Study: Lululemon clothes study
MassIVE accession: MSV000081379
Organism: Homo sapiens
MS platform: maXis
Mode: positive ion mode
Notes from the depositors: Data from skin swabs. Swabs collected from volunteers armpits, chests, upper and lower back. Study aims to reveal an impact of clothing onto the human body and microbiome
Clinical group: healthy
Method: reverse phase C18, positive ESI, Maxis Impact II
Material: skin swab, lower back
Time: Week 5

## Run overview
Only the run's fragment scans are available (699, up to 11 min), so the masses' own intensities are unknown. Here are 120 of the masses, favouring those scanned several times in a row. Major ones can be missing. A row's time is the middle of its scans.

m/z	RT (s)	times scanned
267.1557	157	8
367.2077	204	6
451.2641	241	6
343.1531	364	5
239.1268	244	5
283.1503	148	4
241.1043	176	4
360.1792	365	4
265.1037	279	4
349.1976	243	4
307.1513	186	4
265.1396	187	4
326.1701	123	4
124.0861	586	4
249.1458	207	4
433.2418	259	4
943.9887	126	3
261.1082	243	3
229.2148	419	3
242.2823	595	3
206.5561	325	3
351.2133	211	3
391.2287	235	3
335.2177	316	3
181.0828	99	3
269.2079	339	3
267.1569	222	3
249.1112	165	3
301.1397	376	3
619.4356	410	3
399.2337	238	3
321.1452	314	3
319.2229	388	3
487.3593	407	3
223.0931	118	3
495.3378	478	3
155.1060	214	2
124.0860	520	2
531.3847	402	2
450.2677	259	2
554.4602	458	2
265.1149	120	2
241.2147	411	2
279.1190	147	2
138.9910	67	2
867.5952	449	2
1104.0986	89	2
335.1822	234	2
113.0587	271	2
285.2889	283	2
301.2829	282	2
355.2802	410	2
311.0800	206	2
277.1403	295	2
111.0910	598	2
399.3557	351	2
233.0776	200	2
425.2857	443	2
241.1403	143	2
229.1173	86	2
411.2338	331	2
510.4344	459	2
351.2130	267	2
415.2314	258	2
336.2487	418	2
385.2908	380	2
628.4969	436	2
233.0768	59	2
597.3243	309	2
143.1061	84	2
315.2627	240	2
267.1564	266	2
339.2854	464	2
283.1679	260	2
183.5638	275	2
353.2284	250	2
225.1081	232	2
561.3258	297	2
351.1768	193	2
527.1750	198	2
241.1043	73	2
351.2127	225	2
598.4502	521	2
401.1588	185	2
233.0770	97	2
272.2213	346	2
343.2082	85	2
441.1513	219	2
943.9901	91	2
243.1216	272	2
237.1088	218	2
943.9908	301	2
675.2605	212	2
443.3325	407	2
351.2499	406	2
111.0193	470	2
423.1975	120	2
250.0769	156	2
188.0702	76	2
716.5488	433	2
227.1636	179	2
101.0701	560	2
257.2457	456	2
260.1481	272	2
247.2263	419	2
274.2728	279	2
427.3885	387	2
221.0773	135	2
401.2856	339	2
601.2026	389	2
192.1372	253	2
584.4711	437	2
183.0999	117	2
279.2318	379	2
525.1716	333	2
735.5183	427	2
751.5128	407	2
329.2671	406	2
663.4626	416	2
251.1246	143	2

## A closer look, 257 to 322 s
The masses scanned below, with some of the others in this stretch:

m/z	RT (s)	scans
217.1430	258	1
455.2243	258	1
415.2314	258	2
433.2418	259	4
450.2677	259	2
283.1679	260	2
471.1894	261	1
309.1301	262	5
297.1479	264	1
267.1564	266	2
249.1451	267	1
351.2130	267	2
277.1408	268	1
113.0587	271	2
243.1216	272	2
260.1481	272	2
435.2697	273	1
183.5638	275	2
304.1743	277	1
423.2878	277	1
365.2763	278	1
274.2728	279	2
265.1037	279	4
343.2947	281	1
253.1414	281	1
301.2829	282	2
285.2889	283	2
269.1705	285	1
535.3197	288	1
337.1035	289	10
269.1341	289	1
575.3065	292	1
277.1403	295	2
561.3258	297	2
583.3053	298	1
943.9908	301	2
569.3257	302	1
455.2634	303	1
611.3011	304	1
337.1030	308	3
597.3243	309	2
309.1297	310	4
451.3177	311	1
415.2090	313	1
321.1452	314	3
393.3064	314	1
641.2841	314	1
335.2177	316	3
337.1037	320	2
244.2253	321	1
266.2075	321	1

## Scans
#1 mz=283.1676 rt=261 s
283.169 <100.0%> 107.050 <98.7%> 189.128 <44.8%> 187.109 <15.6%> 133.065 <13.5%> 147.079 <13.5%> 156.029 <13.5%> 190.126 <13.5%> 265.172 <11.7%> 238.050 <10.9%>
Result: The ion is C19H23O2+. This scan alone may not settle the call. Confidence 0.93.
Peak assignments:
  107.050 = C7H7O+
  133.065 = C9H9O+
  147.079 = C10H11O+
  189.128 = C13H17O+ (C6H6O lost)
  283.169 = C19H23O2+ precursor

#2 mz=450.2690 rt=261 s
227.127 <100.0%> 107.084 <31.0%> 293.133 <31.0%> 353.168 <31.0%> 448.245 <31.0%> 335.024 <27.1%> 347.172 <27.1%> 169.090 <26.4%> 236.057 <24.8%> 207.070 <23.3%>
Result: The ion is C21H40NO9+. This scan alone may not settle the call.

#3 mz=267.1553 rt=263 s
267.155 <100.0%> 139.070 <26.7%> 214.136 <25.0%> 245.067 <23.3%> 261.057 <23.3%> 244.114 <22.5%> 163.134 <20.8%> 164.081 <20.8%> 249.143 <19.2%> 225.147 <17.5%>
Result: Neutral losses: H2O to 249.143, C2H2O to 225.147. No confident formula. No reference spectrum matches.

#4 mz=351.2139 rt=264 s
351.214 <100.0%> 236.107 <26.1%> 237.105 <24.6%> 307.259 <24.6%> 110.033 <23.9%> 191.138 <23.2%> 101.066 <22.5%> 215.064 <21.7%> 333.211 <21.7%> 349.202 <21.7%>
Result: Ion formula probably C20H31O5+. This scan alone may not settle the call. Much of the strong signal is not assigned to this ion.

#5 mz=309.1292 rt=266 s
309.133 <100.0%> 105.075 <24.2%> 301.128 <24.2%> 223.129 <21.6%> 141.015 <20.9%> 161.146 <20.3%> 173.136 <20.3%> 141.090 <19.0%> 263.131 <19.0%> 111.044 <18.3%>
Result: Ion formula probably C14H22NaO6+. This ion alone may not settle the call. Much of the strong signal is not assigned to this ion.

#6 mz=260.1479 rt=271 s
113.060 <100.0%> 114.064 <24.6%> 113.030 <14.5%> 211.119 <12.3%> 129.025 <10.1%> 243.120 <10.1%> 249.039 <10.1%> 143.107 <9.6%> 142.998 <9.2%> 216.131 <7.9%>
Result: Ion formula probably C12H22NO5+. This scan alone may not settle the call. Confidence 0.88.
Peak assignments:
  113.060 = C6H9O2+
  142.998 = C5H3O5+
  143.107 = C8H15O2+
Chance of each structure for C12H18O5 [M+NH4]+:
  C=C(C)C(=O)OCCOCCOC(=O)C(=C)C 8%
  dipropylene glycol diacrylate, C=CC(=O)OC(CC)OC(CC)OC(=O)C=C 5%
  not listed 87%

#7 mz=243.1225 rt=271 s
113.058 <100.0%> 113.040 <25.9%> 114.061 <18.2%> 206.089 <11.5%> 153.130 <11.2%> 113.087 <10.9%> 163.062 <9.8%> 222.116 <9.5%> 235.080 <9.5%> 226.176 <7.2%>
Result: Ion formula probably C12H19O5+. This ion alone may not settle the call. Confidence 0.88.
Peak assignments:
  113.040 = C9H5+
  113.058 = C6H9O2+

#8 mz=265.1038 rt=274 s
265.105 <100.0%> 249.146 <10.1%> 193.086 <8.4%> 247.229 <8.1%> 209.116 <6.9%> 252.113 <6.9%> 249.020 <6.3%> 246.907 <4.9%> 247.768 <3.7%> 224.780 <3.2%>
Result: Ion formula probably C12H18NaO5+. This ion alone may not settle the call.

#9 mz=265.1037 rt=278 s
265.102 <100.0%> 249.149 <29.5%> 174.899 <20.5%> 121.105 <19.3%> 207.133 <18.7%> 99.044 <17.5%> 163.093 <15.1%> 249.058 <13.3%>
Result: Ion formula probably C12H18NaO5+. This ion alone may not settle the call.

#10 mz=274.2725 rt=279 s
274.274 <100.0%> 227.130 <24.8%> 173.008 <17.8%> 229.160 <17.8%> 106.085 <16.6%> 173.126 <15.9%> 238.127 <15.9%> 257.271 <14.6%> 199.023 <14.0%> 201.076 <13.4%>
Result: Ion formula probably C16H36NO2+. This scan alone may not settle the call.

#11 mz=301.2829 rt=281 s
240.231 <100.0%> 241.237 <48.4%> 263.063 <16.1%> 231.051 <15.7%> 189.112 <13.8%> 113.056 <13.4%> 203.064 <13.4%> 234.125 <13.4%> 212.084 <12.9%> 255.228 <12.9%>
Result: The ion is C17H37N2O2+. This scan alone may not settle the call. Much of the strong signal is not assigned to this ion.

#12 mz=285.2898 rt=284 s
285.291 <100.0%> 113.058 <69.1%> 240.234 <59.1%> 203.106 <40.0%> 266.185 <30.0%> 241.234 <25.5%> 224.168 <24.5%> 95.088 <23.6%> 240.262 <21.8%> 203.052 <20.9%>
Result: The ion is C17H37N2O+. This scan alone may not settle the call. Much of the strong signal is not assigned to this ion.

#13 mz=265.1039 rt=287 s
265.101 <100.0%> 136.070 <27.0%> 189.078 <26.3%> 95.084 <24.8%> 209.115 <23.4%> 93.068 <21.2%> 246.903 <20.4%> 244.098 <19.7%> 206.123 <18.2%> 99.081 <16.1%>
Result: Ion formula probably C12H18NaO5+. This ion alone may not settle the call.

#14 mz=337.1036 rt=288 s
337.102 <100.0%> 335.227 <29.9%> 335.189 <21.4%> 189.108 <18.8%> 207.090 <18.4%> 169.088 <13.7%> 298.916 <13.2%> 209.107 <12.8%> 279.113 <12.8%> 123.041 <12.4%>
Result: The ion is C18H18NaO5+. This ion alone may not settle the call. Much of the strong signal is not assigned to this ion.

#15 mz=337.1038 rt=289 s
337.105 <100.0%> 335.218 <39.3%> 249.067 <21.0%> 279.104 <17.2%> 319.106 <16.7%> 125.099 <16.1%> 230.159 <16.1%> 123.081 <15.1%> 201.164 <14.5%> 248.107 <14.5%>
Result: The ion is C18H18NaO5+. This ion alone may not settle the call.

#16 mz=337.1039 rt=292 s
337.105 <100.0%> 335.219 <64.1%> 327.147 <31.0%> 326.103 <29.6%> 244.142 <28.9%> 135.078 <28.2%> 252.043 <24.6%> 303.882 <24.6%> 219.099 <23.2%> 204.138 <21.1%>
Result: The ion is C18H18NaO5+. This ion alone may not settle the call. Much of the strong signal is not assigned to this ion.

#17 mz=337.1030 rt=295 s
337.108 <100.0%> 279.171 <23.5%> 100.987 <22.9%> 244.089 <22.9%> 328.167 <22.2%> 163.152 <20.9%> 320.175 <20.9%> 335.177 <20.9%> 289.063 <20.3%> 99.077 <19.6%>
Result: The ion is C18H18NaO5+. This ion alone may not settle the call. Much of the strong signal is not assigned to this ion.

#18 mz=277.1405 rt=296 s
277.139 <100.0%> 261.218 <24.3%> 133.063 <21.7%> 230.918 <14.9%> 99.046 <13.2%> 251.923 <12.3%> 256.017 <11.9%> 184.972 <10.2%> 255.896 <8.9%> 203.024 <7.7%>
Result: The ion is C14H22NaO4+. This ion alone may not settle the call.

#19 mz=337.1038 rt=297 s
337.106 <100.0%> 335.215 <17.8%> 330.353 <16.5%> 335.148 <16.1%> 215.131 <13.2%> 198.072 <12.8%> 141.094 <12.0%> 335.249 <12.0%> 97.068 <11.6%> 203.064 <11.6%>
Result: The ion is C18H18NaO5+. This ion alone may not settle the call.

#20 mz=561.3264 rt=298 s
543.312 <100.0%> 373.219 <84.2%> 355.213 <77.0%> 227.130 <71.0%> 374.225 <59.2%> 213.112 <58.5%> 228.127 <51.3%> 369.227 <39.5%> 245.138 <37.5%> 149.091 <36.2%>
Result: Ion formula probably C28H49O11+.
Peak assignments:
  213.112 = C11H17O4+
  227.130 = C12H19O4+
  245.138 = C12H21O5+
  355.213 = C19H31O6+
  369.227 = C20H33O6+
  373.219 = C19H33O7+
  543.312 = C28H47O10+ (H2O lost)

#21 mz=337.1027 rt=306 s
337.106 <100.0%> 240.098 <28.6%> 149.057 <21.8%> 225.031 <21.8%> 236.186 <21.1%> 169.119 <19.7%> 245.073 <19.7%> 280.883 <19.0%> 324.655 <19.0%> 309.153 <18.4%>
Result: Ion formula probably C18H18NaO5+. This ion alone may not settle the call. Much of the strong signal is not assigned to this ion.

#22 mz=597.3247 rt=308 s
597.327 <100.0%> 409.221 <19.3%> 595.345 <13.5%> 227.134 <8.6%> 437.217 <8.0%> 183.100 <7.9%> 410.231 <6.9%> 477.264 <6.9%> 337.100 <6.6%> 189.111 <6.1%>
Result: Ion formula probably C29H50NaO11+.
Peak assignments:
  189.111 = C9H17O4+
  437.217 = C21H34NaO8+
  597.327 = C29H50NaO11+ precursor

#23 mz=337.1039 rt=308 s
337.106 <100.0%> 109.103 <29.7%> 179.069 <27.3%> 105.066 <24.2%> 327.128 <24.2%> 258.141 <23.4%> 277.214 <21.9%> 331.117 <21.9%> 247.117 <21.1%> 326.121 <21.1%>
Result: Ion formula probably C18H18NaO5+. This ion alone may not settle the call. Much of the strong signal is not assigned to this ion.

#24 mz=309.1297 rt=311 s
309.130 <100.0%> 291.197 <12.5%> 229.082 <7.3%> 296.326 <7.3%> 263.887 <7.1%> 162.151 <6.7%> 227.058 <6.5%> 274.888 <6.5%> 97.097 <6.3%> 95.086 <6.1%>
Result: Ion formula probably C14H22NaO6+. This ion alone may not settle the call.

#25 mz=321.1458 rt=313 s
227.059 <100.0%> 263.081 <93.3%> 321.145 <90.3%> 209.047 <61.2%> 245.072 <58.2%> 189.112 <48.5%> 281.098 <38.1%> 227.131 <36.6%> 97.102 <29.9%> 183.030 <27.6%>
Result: Ion formula probably C16H21N2O5+. The call may need more than this one scan. Confidence 0.57.
Peak assignments:
  97.102 = C7H13+
  183.030 = C8H7O5+
  189.112 = C9H17O4+
  321.145 = C16H21N2O5+ precursor
Chance of each structure for C16H20N2O5 [M+H]+:
  Cc1ncc(CO)c(Cc2nc(C)c(O)c(CO)c2CO)c1O 17%
  Cc1ncc(CO)c(CO)c1Oc1c(C)ncc(CO)c1CO 3%
  not listed 80%

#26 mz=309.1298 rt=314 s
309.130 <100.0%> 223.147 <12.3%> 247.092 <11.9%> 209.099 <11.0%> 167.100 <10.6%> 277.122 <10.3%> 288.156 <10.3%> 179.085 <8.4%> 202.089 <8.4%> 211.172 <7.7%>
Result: The ion is C14H22NaO6+. This ion alone may not settle the call.

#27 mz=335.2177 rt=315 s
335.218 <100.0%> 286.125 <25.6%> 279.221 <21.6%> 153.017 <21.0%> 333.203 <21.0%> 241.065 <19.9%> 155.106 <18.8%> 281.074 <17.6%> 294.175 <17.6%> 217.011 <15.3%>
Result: Ion formula probably C18H32NaO4+. This ion alone may not settle the call. Much of the strong signal is not assigned to this ion.

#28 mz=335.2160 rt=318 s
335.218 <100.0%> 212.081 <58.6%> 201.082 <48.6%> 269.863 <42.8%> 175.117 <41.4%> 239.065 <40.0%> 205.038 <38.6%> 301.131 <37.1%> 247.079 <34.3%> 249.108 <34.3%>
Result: Ion formula probably C18H32NaO4+. This ion alone may not settle the call. Much of the strong signal is not assigned to this ion.

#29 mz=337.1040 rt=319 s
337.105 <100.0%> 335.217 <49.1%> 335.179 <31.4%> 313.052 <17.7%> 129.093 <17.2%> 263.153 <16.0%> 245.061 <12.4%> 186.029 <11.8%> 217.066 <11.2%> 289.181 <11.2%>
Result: Ion formula probably C18H18NaO5+. This ion alone may not settle the call.

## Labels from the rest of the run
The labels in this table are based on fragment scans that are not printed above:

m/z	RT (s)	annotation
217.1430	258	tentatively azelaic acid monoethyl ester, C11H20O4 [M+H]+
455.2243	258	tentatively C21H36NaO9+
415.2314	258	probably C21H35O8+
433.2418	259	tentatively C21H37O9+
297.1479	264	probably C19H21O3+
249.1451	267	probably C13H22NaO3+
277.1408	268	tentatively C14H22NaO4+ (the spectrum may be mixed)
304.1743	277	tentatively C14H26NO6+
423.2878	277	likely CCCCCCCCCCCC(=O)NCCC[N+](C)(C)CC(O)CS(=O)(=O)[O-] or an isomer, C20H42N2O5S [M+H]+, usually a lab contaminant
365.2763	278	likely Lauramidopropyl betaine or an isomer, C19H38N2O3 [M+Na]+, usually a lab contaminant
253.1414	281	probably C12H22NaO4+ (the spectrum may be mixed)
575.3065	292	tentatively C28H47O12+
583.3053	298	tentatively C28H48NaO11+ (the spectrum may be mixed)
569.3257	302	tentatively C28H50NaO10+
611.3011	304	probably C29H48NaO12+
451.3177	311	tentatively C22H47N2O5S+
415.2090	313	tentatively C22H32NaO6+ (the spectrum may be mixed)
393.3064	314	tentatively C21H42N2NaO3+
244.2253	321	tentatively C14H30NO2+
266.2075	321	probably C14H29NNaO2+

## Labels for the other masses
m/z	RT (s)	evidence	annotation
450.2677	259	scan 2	probably C21H40NO9+
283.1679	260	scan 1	probably C19H23O2+
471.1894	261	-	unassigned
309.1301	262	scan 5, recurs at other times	tentatively C14H22NaO6+ (the spectrum may be mixed) (perhaps background, or a peak's tail)
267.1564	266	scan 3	unassigned
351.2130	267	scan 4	tentatively C20H31O5+ (the spectrum may be mixed)
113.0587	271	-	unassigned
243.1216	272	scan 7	tentatively C12H19O5+
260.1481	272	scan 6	tentatively C12H22NO5+
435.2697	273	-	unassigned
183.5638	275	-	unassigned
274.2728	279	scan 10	tentatively C16H36NO2+
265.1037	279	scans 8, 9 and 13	tentatively C12H18NaO5+
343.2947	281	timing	probably [M+H]+ of the molecule that gives 365.2763 (likely Lauramidopropyl betaine or an isomer), usually a lab contaminant
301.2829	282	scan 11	probably C17H37N2O2+ (the spectrum may be mixed)
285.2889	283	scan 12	probably C17H37N2O+ (the spectrum may be mixed)
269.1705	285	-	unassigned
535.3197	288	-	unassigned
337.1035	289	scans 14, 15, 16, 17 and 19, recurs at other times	probably C18H18NaO5+ (the spectrum may be mixed) (perhaps background, or a peak's tail)
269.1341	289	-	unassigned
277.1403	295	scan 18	probably C14H22NaO4+
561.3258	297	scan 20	tentatively C28H49O11+
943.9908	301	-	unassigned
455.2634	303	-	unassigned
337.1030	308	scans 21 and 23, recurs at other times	tentatively C18H18NaO5+ (the spectrum may be mixed) (perhaps background, or a peak's tail)
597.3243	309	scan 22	tentatively C29H50NaO11+
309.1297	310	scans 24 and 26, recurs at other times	tentatively C14H22NaO6+ (perhaps background, or a peak's tail)
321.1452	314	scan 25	tentatively C16H21N2O5+
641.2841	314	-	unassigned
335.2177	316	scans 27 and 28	tentatively C18H32NaO4+ (the spectrum may be mixed)
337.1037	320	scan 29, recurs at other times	tentatively C18H18NaO5+ (perhaps background, or a peak's tail)

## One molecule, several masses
- At 278 s, 2 masses probably come from one molecule, likely Lauramidopropyl betaine or an isomer (C19H38N2O3), usually a lab contaminant: 365.2763 [M+Na]+ and 343.2947 [M+H]+.